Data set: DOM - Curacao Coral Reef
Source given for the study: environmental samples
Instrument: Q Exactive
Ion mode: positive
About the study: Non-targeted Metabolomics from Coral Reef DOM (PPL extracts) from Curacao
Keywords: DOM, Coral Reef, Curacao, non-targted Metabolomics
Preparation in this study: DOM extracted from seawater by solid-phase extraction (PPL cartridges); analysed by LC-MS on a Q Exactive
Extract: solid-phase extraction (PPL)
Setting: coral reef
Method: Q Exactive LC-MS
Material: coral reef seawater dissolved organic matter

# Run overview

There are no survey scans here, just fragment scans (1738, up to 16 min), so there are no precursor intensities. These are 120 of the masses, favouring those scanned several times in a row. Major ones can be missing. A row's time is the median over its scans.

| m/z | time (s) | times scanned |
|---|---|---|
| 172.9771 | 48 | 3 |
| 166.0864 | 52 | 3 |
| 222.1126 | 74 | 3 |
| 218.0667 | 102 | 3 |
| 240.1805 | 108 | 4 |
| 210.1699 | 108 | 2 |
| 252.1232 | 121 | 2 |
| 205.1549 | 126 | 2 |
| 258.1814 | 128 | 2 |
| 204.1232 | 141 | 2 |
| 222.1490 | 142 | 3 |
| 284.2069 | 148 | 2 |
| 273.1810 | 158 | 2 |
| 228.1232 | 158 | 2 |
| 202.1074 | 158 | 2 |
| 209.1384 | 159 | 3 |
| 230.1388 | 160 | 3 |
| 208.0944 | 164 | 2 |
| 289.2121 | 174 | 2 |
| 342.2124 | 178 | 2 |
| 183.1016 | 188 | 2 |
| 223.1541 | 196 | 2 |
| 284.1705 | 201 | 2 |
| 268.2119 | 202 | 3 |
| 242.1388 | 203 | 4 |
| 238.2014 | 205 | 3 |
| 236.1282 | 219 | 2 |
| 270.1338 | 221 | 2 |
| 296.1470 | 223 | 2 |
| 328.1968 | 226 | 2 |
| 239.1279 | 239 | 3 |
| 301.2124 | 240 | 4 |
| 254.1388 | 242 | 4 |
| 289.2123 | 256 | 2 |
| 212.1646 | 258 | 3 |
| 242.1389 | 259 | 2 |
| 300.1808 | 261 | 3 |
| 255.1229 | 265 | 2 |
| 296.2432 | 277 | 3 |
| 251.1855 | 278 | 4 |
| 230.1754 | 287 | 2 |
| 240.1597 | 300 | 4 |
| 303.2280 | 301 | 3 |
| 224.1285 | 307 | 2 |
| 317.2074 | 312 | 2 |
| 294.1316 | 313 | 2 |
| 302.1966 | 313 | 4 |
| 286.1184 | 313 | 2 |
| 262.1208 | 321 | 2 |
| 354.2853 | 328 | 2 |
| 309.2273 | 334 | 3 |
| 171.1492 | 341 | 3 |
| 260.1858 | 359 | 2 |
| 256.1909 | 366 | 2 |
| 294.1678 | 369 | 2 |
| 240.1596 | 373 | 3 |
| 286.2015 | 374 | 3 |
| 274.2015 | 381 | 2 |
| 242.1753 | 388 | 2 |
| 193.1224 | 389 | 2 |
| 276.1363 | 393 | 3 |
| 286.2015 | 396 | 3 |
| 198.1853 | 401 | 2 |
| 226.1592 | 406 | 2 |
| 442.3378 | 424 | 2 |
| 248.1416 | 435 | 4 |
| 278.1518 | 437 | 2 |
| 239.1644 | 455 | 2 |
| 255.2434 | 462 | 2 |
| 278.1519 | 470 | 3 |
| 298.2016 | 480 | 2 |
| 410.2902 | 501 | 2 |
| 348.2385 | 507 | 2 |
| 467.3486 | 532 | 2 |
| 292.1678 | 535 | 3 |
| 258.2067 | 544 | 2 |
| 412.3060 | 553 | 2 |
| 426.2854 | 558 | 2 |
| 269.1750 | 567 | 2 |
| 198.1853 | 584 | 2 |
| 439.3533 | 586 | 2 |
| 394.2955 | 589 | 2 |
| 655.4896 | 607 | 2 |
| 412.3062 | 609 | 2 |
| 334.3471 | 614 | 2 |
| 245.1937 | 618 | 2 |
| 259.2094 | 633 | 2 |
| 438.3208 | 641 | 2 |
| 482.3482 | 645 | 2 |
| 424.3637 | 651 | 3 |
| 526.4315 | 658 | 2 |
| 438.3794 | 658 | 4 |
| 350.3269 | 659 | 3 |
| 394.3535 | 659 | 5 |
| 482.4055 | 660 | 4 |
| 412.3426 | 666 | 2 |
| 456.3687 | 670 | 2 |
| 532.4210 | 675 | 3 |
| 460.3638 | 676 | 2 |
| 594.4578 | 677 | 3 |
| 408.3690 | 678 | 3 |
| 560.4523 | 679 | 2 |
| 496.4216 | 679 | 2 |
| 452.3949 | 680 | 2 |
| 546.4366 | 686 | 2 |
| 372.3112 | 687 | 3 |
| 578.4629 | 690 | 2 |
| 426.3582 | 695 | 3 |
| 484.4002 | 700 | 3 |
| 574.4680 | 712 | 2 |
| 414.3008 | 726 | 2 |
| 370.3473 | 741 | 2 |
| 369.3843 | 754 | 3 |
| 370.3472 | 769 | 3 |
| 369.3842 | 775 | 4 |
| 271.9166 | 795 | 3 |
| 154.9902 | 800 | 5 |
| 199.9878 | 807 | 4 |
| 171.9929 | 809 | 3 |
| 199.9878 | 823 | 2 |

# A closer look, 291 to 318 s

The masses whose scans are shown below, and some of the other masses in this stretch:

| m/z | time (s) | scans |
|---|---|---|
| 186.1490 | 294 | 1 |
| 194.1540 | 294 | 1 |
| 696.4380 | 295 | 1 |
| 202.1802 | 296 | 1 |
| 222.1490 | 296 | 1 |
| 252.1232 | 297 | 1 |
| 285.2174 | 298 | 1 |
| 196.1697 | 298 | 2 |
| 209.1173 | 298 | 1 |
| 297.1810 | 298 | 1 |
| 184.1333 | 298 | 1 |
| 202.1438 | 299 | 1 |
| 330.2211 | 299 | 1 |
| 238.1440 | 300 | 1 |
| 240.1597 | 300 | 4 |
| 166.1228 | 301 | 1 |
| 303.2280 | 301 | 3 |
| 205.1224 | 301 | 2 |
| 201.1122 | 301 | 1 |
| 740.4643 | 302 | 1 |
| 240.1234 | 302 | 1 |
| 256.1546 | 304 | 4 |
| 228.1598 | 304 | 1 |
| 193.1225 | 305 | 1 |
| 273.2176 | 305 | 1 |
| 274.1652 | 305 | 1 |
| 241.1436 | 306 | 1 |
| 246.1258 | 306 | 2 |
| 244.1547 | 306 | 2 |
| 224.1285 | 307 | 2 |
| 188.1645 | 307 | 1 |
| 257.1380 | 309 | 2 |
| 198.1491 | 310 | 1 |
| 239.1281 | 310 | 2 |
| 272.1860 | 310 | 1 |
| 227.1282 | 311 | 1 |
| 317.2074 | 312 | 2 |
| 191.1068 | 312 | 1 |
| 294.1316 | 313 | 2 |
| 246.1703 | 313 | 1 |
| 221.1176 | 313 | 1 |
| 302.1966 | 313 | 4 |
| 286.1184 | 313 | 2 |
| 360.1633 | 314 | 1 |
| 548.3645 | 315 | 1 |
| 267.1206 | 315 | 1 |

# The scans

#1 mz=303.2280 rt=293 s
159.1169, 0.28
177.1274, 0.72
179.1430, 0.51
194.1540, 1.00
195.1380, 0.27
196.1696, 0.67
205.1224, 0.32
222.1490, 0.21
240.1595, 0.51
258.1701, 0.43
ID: Precursor loses C2H7N to 258.1701. Candidate ion formulas, none certain: C15H31N2O4+ 0.44. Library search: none.

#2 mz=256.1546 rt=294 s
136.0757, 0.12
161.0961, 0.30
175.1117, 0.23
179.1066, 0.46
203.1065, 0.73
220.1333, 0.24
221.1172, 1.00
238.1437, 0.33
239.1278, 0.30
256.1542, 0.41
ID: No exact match. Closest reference: Cycloheximide, CC1CC(C)C(=O)C(C(O)CC2CC(=O)N=C(O)C2)C1 ([M+H]+ 282.1700), shifted by -26.0157 (-C2H2). Ion C13H22NO4+, neutral C13H21NO4. The scaffold is a hypothesis.
Assigned peaks:
- 256.1542 = C13H22NO4+ (precursor)
- 239.1278 = C13H19O4+ loss of NH3
- 238.1437 = C13H20NO3+ loss of H2O
- 221.1172 = C13H17O3+ loss of H2O + NH3
- 220.1333 = C13H18NO2+ loss of 2 H2O
- 203.1065 = C13H15O2+ loss of 2 H2O + NH3
- 179.1066 = C11H15O2+ loss of C2H7NO2
- 175.1117 = C12H15O+
- 161.0961 = C11H13O+

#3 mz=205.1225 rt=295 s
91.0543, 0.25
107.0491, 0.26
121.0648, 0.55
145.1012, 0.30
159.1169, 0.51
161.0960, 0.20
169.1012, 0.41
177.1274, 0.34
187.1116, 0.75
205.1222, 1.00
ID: Composition C13H17O2+; not identified further. Estimated probability 0.99.
Assigned peaks:
- 205.1222 = C13H17O2+ (precursor)
- 187.1116 = C13H15O+ loss of H2O
- 177.1274 = C12H17O+ loss of CO
- 169.1012 = C13H13+ loss of 2 H2O
- 161.0960 = C11H13O+ loss of C2H4O
- 159.1169 = C12H15+ loss of CH2O2
- 145.1012 = C11H13+ loss of C2H4O2
- 121.0648 = C8H9O+ loss of C5H8O
- 107.0491 = C7H7O+ loss of C6H10O
- 91.0543 = C7H7+

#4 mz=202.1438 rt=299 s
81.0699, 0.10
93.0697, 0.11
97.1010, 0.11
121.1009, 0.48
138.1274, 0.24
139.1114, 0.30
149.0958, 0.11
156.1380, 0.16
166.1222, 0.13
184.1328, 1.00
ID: Tentatively 10-amino-10-oxodecanoic acid, NC(=O)CCCCCCCCC(=O)O (C10H19NO3, [M+H]+). Estimated probability 0.62.
Structure candidates for C10H19NO3 [M+H]+, most likely first:
- 10-amino-10-oxodecanoic acid, NC(=O)CCCCCCCCC(=O)O, p=62%
- 8-amino-3,6-dimethyl-8-oxooctanoic acid, CC(CCC(C)CC(=O)O)CC(N)=O, p=8%
- not listed, p=30%
Assigned peaks:
- 184.1328 = C10H18NO2+ loss of H2O
- 166.1222 = C10H16NO+ loss of 2 H2O
- 156.1380 = C9H18NO+ loss of CH2O2
- 149.0958 = C10H13O+ loss of 2 H2O + NH3
- 139.1114 = C9H15O+ loss of CH5NO2
- 138.1274 = C9H16N+ loss of CH2O2 + H2O
- 97.1010 = C7H13+
- 93.0697 = C7H9+
- 81.0699 = C6H9+

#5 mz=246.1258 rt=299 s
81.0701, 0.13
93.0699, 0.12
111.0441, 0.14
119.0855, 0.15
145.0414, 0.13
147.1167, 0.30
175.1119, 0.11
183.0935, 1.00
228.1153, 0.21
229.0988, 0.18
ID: Best ion formula, uncertain: C12H21ClNO2+. Estimated probability 0.81.
Assigned peaks:
- 229.0988 = C12H18ClO2+ loss of NH3
- 228.1153 = C12H19ClNO+ loss of H2O
- 183.0935 = C11H16Cl+ loss of CH5NO2
- 147.1167 = C11H15+
- 145.0414 = C7H10ClO+
- 119.0855 = C9H11+
- 111.0441 = C6H7O2+
- 93.0699 = C7H9+
- 81.0701 = C6H9+

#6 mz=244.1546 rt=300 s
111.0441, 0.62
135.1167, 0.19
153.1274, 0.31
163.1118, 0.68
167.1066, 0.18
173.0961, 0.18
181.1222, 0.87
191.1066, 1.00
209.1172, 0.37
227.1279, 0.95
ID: Composition C12H22NO4+; not identified further. Estimated probability 1.00.
Assigned peaks:
- 227.1279 = C12H19O4+ loss of NH3
- 209.1172 = C12H17O3+ loss of H2O + NH3
- 191.1066 = C12H15O2+ loss of 2 H2O + NH3
- 181.1222 = C11H17O2+ loss of CH5NO2
- 173.0961 = C12H13O+
- 167.1066 = C10H15O2+ loss of C2H7NO2
- 163.1118 = C11H15O+
- 153.1274 = C10H17O+ loss of C2H5NO3
- 135.1167 = C10H15+
- 111.0441 = C6H7O2+

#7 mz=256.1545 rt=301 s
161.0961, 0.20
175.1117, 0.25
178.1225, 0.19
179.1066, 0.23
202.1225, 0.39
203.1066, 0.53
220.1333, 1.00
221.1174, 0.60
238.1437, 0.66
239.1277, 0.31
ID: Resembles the [M+H]+ spectrum of Cycloheximide (CC1CC(C)C(=O)C(C(O)CC2CC(=O)N=C(O)C2)C1, m/z 282.1700); the precursor differs by -C2H2. Likely C13H21NO4, observed as [M+H]+. The link is tentative.
Assigned peaks:
- 239.1277 = C13H19O4+ loss of NH3
- 238.1437 = C13H20NO3+ loss of H2O
- 221.1174 = C13H17O3+ loss of H2O + NH3
- 220.1333 = C13H18NO2+ loss of 2 H2O
- 203.1066 = C13H15O2+ loss of 2 H2O + NH3
- 202.1225 = C13H16NO+ loss of 3 H2O
- 179.1066 = C11H15O2+ loss of C2H7NO2
- 178.1225 = C11H16NO+ loss of C2H6O3
- 175.1117 = C12H15O+
- 161.0961 = C11H13O+

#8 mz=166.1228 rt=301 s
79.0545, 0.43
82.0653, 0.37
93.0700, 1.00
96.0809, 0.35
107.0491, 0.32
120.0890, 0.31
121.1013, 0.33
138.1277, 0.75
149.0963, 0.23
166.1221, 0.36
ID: Comes out with scan 4, and together they fit one molecule, C10H19NO3, as [M+H]+ there and [M+H-2H2O]+ here. The ion is then C10H16NO+.
Assigned peaks:
- 166.1221 = C10H16NO+ (precursor)
- 149.0963 = C10H13O+ loss of NH3
- 138.1277 = C9H16N+ loss of CO
- 107.0491 = C7H7O+ loss of C3H9N
- 96.0809 = C6H10N+ loss of C4H6O
- 93.0700 = C7H9+ loss of C3H7NO
- 82.0653 = C5H8N+ loss of C5H8O
- 79.0545 = C6H7+ loss of C4H9NO

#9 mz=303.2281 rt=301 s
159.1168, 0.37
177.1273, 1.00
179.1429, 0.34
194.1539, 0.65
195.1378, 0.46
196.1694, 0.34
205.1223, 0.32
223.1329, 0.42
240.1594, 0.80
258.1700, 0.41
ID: Precursor loses C2H7N to 258.1700. Candidate ion formulas, none certain: C15H31N2O4+ 0.41. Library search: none.

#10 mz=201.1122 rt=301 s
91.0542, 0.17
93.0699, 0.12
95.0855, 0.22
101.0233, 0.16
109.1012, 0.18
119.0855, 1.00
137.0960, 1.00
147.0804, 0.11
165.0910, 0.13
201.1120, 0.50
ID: Composition C10H17O4+; not identified further. Estimated probability 1.00.
Assigned peaks:
- 201.1120 = C10H17O4+ (precursor)
- 165.0910 = C10H13O2+ loss of 2 H2O
- 147.0804 = C10H11O+ loss of 3 H2O
- 137.0960 = C9H13O+ loss of CH2O2 + H2O
- 119.0855 = C9H11+
- 109.1012 = C8H13+ loss of C2H4O4
- 101.0233 = C4H5O3+
- 95.0855 = C7H11+
- 93.0699 = C7H9+
- 91.0542 = C7H7+

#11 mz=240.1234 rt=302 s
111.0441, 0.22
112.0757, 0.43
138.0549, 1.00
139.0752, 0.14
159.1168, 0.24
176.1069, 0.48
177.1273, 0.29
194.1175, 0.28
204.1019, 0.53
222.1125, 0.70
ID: C12H18NO4+; most likely C12H17NO4 as [M+H]+. No structure assigned. Estimated probability 0.93.
Assigned peaks:
- 222.1125 = C12H16NO3+ loss of H2O
- 204.1019 = C12H14NO2+ loss of 2 H2O
- 194.1175 = C11H16NO2+ loss of CH2O2
- 176.1069 = C11H14NO+ loss of CH2O2 + H2O
- 139.0752 = C8H11O2+
- 138.0549 = C7H8NO2+
- 112.0757 = C6H10NO+
- 111.0441 = C6H7O2+

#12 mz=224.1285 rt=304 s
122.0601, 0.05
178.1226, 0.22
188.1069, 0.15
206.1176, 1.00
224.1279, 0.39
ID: Composition C12H18NO3+; not identified further. Estimated probability 1.00.
Assigned peaks:
- 224.1279 = C12H18NO3+ (precursor)
- 206.1176 = C12H16NO2+ loss of H2O
- 188.1069 = C12H14NO+ loss of 2 H2O
- 178.1226 = C11H16NO+ loss of CH2O2
- 122.0601 = C7H8NO+

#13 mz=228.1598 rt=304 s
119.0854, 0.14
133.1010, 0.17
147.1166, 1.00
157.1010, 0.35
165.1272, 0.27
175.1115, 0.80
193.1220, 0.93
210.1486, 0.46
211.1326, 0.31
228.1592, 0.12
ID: Composition C12H22NO3+; not identified further. Estimated probability 1.00.
Assigned peaks:
- 228.1592 = C12H22NO3+ (precursor)
- 211.1326 = C12H19O3+ loss of NH3
- 210.1486 = C12H20NO2+ loss of H2O
- 193.1220 = C12H17O2+ loss of H2O + NH3
- 175.1115 = C12H15O+ loss of 2 H2O + NH3
- 165.1272 = C11H17O+ loss of CH5NO2
- 157.1010 = C12H13+
- 147.1166 = C11H15+
- 133.1010 = C10H13+
- 119.0854 = C9H11+

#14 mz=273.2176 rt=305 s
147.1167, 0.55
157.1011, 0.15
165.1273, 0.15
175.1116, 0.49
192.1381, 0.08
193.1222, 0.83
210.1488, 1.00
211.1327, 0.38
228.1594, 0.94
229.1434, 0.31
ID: Precursor loses C2H7N to 228.1594. Small ions: 165.1273 C11H17O+. Formula: undetermined. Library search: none.

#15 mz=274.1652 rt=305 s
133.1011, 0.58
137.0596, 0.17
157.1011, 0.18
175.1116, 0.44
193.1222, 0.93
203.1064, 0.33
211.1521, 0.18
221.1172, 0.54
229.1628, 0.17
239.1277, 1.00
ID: C13H24NO5+; most likely C13H20O5 as [M+NH4]+. No structure assigned. Estimated probability 0.95.
Assigned peaks:
- 239.1277 = C13H19O4+ loss of H2O + NH3
- 221.1172 = C13H17O3+ loss of 2 H2O + NH3
- 203.1064 = C13H15O2+
- 193.1222 = C12H17O2+
- 175.1116 = C12H15O+
- 157.1011 = C12H13+
- 137.0596 = C8H9O2+
- 133.1011 = C10H13+

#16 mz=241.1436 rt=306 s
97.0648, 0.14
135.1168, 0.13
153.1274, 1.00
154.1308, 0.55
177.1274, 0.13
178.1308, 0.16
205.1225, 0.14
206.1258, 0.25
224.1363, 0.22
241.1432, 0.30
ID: Composition C13H21O4+; not identified further. Estimated probability 0.99.
Assigned peaks:
- 241.1432 = C13H21O4+ (precursor)
- 205.1225 = C13H17O2+ loss of 2 H2O
- 177.1274 = C12H17O+ loss of CH2O2 + H2O
- 153.1274 = C10H17O+ loss of C3H4O3
- 135.1168 = C10H15+
- 97.0648 = C6H9O+

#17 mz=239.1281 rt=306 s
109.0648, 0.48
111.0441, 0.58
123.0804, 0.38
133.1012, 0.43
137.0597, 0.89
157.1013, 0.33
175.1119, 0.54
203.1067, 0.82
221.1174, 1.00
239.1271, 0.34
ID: Elutes with scan 15, and together they fit one molecule, C13H20O5, as [M+NH4]+ there and [M+H-H2O]+ here. The ion is then C13H19O4+.
Assigned peaks:
- 239.1271 = C13H19O4+ (precursor)
- 221.1174 = C13H17O3+ loss of H2O
- 203.1067 = C13H15O2+ loss of 2 H2O
- 175.1119 = C12H15O+ loss of CH2O2 + H2O
- 157.1013 = C12H13+
- 137.0597 = C8H9O2+
- 133.1012 = C10H13+
- 123.0804 = C8H11O+
- 111.0441 = C6H7O2+
- 109.0648 = C7H9O+

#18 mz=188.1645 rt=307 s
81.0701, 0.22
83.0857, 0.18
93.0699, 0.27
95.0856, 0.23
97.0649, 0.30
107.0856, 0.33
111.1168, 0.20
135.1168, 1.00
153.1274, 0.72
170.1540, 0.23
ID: Composition C10H22NO2+; not identified further. Estimated probability 1.00.
Assigned peaks:
- 170.1540 = C10H20NO+ loss of H2O
- 153.1274 = C10H17O+ loss of H2O + NH3
- 135.1168 = C10H15+ loss of 2 H2O + NH3
- 111.1168 = C8H15+ loss of C2H7NO2
- 107.0856 = C8H11+
- 97.0649 = C6H9O+
- 95.0856 = C7H11+
- 93.0699 = C7H9+
- 83.0857 = C6H11+
- 81.0701 = C6H9+

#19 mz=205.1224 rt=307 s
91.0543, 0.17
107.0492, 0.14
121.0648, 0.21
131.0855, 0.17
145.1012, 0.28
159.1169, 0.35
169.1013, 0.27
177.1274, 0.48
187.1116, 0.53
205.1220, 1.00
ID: Composition C13H17O2+; not identified further. Estimated probability 1.00.
Assigned peaks:
- 205.1220 = C13H17O2+ (precursor)
- 187.1116 = C13H15O+ loss of H2O
- 177.1274 = C12H17O+ loss of CO
- 169.1013 = C13H13+ loss of 2 H2O
- 159.1169 = C12H15+ loss of CH2O2
- 145.1012 = C11H13+ loss of C2H4O2
- 131.0855 = C10H11+ loss of C3H6O2
- 121.0648 = C8H9O+ loss of C5H8O
- 107.0492 = C7H7O+ loss of C6H10O
- 91.0543 = C7H7+

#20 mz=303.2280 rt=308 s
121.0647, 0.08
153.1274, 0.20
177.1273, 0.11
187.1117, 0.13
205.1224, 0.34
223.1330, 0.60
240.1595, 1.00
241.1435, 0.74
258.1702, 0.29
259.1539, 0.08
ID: Precursor loses C2H7N to 258.1702. Small ions: 153.1274 C10H17O+. Formula: undetermined. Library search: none.

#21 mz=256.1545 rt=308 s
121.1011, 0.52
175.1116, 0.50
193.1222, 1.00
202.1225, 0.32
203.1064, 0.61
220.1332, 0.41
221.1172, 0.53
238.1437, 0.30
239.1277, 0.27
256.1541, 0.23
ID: Composition C13H22NO4+; not identified further. Estimated probability 1.00.
Assigned peaks:
- 256.1541 = C13H22NO4+ (precursor)
- 239.1277 = C13H19O4+ loss of NH3
- 238.1437 = C13H20NO3+ loss of H2O
- 221.1172 = C13H17O3+ loss of H2O + NH3
- 220.1332 = C13H18NO2+ loss of 2 H2O
- 203.1064 = C13H15O2+ loss of 2 H2O + NH3
- 202.1225 = C13H16NO+ loss of 3 H2O
- 193.1222 = C12H17O2+ loss of CH5NO2
- 175.1116 = C12H15O+

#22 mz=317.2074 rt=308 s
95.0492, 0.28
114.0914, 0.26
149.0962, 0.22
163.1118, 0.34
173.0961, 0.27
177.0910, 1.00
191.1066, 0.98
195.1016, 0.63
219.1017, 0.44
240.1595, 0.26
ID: Best ion formula, uncertain: C15H29N2O5+. The call may need more than this one scan. Estimated probability 0.61.
Structure candidates for C15H28N2O5 [M+H]+, most likely first:
- 9-[[(5S)-5-amino-5-carboxypentyl]amino]-9-oxononanoic acid, NC(CCCCNC(=O)CCCCCCCC(=O)O)C(=O)O, p=16%
- 9-[[(1S)-5-amino-1-carboxypentyl]amino]-9-oxononanoic acid, NCCCCC(NC(=O)CCCCCCCC(=O)O)C(=O)O (in silico), p=5%
- not listed, p=79%
Assigned peaks:
- 240.1595 = C13H22NO3+ loss of C2H7NO2
- 191.1066 = C12H15O2+
- 173.0961 = C12H13O+
- 163.1118 = C11H15O+
- 149.0962 = C10H13O+
- 114.0914 = C6H12NO+
- 95.0492 = C6H7O+

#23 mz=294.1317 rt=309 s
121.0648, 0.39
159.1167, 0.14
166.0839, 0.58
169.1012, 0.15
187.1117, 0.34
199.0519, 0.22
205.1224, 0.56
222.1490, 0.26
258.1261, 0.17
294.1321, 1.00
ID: Composition C13H21NNaO5+; not identified further. Another ion of the same compound would help confirm this. Estimated probability 0.96.
Assigned peaks:
- 294.1321 = C13H21NNaO5+ (precursor)
- 205.1224 = C13H17O2+
- 166.0839 = C7H13NNaO2+
- 159.1167 = C12H15+
- 121.0648 = C8H9O+

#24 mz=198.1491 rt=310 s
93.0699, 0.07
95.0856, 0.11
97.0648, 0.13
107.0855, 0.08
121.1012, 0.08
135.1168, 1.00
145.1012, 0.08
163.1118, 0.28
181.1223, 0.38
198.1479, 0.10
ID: Composition C11H20NO2+; not identified further. Estimated probability 1.00.
Assigned peaks:
- 198.1479 = C11H20NO2+ (precursor)
- 181.1223 = C11H17O2+ loss of NH3
- 163.1118 = C11H15O+ loss of H2O + NH3
- 145.1012 = C11H13+ loss of 2 H2O + NH3
- 135.1168 = C10H15+ loss of CH5NO2
- 107.0855 = C8H11+ loss of C3H9NO2
- 97.0648 = C6H9O+
- 95.0856 = C7H11+
- 93.0699 = C7H9+

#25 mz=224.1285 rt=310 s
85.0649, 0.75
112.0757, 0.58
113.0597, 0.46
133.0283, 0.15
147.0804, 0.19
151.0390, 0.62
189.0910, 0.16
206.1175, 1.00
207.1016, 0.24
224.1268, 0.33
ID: Composition C12H18NO3+; not identified further. Estimated probability 0.98.
Assigned peaks:
- 224.1268 = C12H18NO3+ (precursor)
- 207.1016 = C12H15O3+ loss of NH3
- 206.1175 = C12H16NO2+ loss of H2O
- 189.0910 = C12H13O2+ loss of H2O + NH3
- 151.0390 = C8H7O3+ loss of C4H11N
- 147.0804 = C10H11O+ loss of C2H7NO2
- 113.0597 = C6H9O2+
- 112.0757 = C6H10NO+
- 85.0649 = C5H9O+

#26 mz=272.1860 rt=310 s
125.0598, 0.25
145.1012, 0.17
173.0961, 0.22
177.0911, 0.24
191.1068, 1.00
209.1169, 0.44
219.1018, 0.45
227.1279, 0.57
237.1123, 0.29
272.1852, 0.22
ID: Best ion formula, uncertain: C14H26NO4+. Estimated probability 0.58.
Assigned peaks:
- 272.1852 = C14H26NO4+ (precursor)
- 227.1279 = C12H19O4+ loss of C2H7N
- 209.1169 = C12H17O3+
- 191.1068 = C12H15O2+
- 177.0911 = C11H13O2+
- 173.0961 = C12H13O+
- 145.1012 = C11H13+
- 125.0598 = C7H9O2+

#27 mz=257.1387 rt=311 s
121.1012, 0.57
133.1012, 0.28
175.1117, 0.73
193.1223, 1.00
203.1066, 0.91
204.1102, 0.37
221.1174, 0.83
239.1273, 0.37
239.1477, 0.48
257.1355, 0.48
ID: Elutes with scan 15, and together they fit one molecule, C13H20O5, as [M+NH4]+ there and [M+H]+ here. So this ion is probably C13H21O5+.
Assigned peaks:
- 257.1355 = C13H21O5+ (precursor)
- 239.1273 = C13H19O4+ loss of H2O
- 221.1174 = C13H17O3+ loss of 2 H2O
- 203.1066 = C13H15O2+ loss of 3 H2O
- 193.1223 = C12H17O2+ loss of CH2O2 + H2O
- 175.1117 = C12H15O+
- 133.1012 = C10H13+

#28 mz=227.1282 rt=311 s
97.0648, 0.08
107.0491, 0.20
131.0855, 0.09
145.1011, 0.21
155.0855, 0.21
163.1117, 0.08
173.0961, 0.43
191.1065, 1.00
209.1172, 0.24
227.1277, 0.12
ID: Composition C12H19O4+; not identified further. Estimated probability 1.00.
Assigned peaks:
- 227.1277 = C12H19O4+ (precursor)
- 209.1172 = C12H17O3+ loss of H2O
- 191.1065 = C12H15O2+ loss of 2 H2O
- 173.0961 = C12H13O+ loss of 3 H2O
- 163.1117 = C11H15O+ loss of CH2O2 + H2O
- 155.0855 = C12H11+
- 145.1011 = C11H13+
- 131.0855 = C10H11+
- 107.0491 = C7H7O+
- 97.0648 = C6H9O+

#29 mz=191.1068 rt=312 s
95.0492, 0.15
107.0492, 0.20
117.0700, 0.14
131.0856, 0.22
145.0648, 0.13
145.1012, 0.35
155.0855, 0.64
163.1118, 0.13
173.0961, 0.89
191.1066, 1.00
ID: Composition C12H15O2+; not identified further. Estimated probability 1.00.
Assigned peaks:
- 191.1066 = C12H15O2+ (precursor)
- 173.0961 = C12H13O+ loss of H2O
- 163.1118 = C11H15O+ loss of CO
- 155.0855 = C12H11+ loss of 2 H2O
- 145.1012 = C11H13+ loss of CH2O2
- 145.0648 = C10H9O+ loss of C2H6O
- 131.0856 = C10H11+ loss of C2H4O2
- 117.0700 = C9H9+ loss of C3H6O2
- 107.0492 = C7H7O+ loss of C5H8O
- 95.0492 = C6H7O+ loss of C6H8O

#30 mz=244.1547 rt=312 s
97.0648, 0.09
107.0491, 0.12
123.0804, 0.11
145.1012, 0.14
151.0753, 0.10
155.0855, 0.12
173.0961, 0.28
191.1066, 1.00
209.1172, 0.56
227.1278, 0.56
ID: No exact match. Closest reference: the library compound, NC(CCCCCC(=O)O)CCCCC(=O)O ([M+H]+ 246.1700), shifted by -2.0157 (-H2). That gives C12H21NO4 ([M+H]+). The formula is firmer than the structure.
Assigned peaks:
- 227.1278 = C12H19O4+ loss of NH3
- 209.1172 = C12H17O3+ loss of H2O + NH3
- 191.1066 = C12H15O2+ loss of 2 H2O + NH3
- 173.0961 = C12H13O+
- 155.0855 = C12H11+
- 145.1012 = C11H13+
- 107.0491 = C7H7O+
- 97.0648 = C6H9O+

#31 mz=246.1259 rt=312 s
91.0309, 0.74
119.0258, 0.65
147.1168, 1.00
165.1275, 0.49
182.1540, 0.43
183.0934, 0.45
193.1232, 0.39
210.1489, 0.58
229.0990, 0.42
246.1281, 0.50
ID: Best ion formula, uncertain: C12H21ClNO2+. Estimated probability 0.88.
Assigned peaks:
- 246.1281 = C12H21ClNO2+ (precursor)
- 229.0990 = C12H18ClO2+ loss of NH3
- 210.1489 = C12H20NO2+ loss of HCl
- 183.0934 = C11H16Cl+ loss of CH5NO2
- 182.1540 = C11H20NO+ loss of CHClO
- 165.1275 = C11H17O+ loss of CH4ClNO
- 147.1168 = C11H15+
- 119.0258 = C5H8ClO+
- 91.0309 = C4H8Cl+

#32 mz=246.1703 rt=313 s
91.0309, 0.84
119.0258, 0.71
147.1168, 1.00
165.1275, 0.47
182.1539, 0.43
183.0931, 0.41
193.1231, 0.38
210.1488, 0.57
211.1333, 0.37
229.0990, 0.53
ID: Composition C12H24NO4+; not identified further. Estimated probability 1.00.
Assigned peaks:
- 211.1333 = C12H19O3+ loss of H2O + NH3
- 210.1488 = C12H20NO2+ loss of 2 H2O
- 193.1231 = C12H17O2+ loss of 2 H2O + NH3
- 182.1539 = C11H20NO+ loss of CH2O2 + H2O
- 165.1275 = C11H17O+
- 147.1168 = C11H15+

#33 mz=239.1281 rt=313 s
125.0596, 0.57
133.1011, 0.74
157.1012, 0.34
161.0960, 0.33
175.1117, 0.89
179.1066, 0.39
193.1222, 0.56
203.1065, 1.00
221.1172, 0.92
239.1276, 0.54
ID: Appears at about the same time as scan 15, and together they fit one molecule, C13H20O5, as [M+NH4]+ there and [M+H-H2O]+ here. So this ion is probably C13H19O4+.
Assigned peaks:
- 239.1276 = C13H19O4+ (precursor)
- 221.1172 = C13H17O3+ loss of H2O
- 203.1065 = C13H15O2+ loss of 2 H2O
- 193.1222 = C12H17O2+ loss of CH2O2
- 179.1066 = C11H15O2+ loss of C2H4O2
- 175.1117 = C12H15O+ loss of CH2O2 + H2O
- 161.0960 = C11H13O+ loss of C2H6O3
- 157.1012 = C12H13+
- 133.1011 = C10H13+
- 125.0596 = C7H9O2+

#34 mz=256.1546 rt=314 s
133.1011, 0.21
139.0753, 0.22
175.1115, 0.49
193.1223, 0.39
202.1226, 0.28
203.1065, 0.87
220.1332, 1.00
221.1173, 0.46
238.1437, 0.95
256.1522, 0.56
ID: Level 3: related to the [M+H]+ ion of Cycloheximide, CC1CC(C)C(=O)C(C(O)CC2CC(=O)N=C(O)C2)C1, with -C2H2 (-26.0157 Da). Formula C13H21NO4, [M+H]+. The scaffold is a hypothesis.
Assigned peaks:
- 256.1522 = C13H22NO4+ (precursor)
- 238.1437 = C13H20NO3+ loss of H2O
- 221.1173 = C13H17O3+ loss of H2O + NH3
- 220.1332 = C13H18NO2+ loss of 2 H2O
- 203.1065 = C13H15O2+ loss of 2 H2O + NH3
- 202.1226 = C13H16NO+ loss of 3 H2O
- 193.1223 = C12H17O2+ loss of CH5NO2
- 175.1115 = C12H15O+
- 133.1011 = C10H13+

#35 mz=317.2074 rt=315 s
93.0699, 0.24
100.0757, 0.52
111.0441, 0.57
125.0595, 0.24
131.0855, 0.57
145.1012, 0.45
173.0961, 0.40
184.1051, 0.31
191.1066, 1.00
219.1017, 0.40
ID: Best ion formula, uncertain: C15H29N2O5+. The call may need more than this one scan. Estimated probability 0.62.
Assigned peaks:
- 191.1066 = C12H15O2+
- 173.0961 = C12H13O+
- 145.1012 = C11H13+
- 131.0855 = C10H11+
- 125.0595 = C7H9O2+
- 111.0441 = C6H7O2+
- 100.0757 = C5H10NO+
- 93.0699 = C7H9+

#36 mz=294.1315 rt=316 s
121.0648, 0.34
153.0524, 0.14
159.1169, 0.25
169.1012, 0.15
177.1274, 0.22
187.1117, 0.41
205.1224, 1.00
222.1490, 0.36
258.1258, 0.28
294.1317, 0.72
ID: Best ion formula, uncertain: C13H21NNaO5+. Another ion of the same compound would help confirm this. Estimated probability 0.64.
Assigned peaks:
- 294.1317 = C13H21NNaO5+ (precursor)
- 205.1224 = C13H17O2+
- 177.1274 = C12H17O+
- 159.1169 = C12H15+
- 153.0524 = C6H10NaO3+
- 121.0648 = C8H9O+

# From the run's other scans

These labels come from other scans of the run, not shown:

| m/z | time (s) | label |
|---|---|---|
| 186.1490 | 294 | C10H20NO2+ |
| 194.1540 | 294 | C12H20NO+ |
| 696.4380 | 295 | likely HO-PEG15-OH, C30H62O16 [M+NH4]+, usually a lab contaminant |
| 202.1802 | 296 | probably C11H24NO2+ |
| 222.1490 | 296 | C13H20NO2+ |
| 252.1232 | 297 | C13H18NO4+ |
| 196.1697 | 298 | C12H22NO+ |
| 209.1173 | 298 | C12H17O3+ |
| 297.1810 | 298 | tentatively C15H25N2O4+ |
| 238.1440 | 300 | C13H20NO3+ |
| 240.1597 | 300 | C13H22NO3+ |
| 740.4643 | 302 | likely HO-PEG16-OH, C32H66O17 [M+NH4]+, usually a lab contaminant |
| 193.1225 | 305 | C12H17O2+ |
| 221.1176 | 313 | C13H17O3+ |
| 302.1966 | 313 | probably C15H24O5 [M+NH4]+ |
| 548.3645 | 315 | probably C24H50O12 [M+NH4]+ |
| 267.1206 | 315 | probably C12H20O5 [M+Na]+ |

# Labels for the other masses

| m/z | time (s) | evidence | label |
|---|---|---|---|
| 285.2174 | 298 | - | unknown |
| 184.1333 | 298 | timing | probably [M+H-H2O]+ of the molecule that gives 202.1438 (tentatively 10-amino-10-oxodecanoic acid) |
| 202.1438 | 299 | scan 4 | tentatively 10-amino-10-oxodecanoic acid, C10H19NO3 [M+H]+ |
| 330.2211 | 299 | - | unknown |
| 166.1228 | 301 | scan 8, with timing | probably [M+H-2H2O]+ of the molecule that gives 202.1438 (tentatively 10-amino-10-oxodecanoic acid) |
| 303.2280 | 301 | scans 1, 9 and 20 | unknown |
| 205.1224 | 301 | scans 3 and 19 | C13H17O2+ |
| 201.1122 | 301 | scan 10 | C10H17O4+ |
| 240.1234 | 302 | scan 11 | probably C12H17NO4 [M+H]+ |
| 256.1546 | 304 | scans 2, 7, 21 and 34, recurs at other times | probably C13H21NO4 [M+H]+ (perhaps background, or a peak's tail) |
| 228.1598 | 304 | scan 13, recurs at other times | C12H22NO3+ (perhaps background, or a peak's tail) |
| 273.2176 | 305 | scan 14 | unknown |
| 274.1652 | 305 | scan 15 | probably C13H20O5 [M+NH4]+ |
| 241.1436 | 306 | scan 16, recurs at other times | C13H21O4+ (perhaps background, or a peak's tail) |
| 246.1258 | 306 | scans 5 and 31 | tentatively C12H21ClNO2+ |
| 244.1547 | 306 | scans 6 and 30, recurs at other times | probably C12H21NO4 [M+H]+ (perhaps background, or a peak's tail) |
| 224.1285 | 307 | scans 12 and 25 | C12H18NO3+ |
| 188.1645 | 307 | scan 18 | C10H22NO2+ |
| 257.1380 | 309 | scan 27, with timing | probably [M+H]+ of the molecule that gives 274.1652 (C13H20O5) |
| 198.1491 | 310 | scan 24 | C11H20NO2+ |
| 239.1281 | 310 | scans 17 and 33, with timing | probably [M+H-H2O]+ of the molecule that gives 274.1652 (C13H20O5) |
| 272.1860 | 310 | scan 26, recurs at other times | tentatively C14H26NO4+ (perhaps background, or a peak's tail) |
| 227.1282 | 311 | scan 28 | C12H19O4+ |
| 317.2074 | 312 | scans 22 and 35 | tentatively C15H29N2O5+ |
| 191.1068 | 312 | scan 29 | C12H15O2+ |
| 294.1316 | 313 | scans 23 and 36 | probably C13H21NNaO5+ |
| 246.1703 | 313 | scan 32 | C12H24NO4+ |
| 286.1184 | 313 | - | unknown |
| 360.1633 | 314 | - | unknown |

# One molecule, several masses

- At 299 s, 3 masses probably come from one molecule, tentatively 10-amino-10-oxodecanoic acid (C10H19NO3): 202.1438 [M+H]+, 184.1333 [M+H-H2O]+ and 166.1228 [M+H-2H2O]+.
- At 305 s, 3 masses probably come from one molecule, C13H20O5: 274.1652 [M+NH4]+, 257.1380 [M+H]+ and 239.1281 [M+H-H2O]+.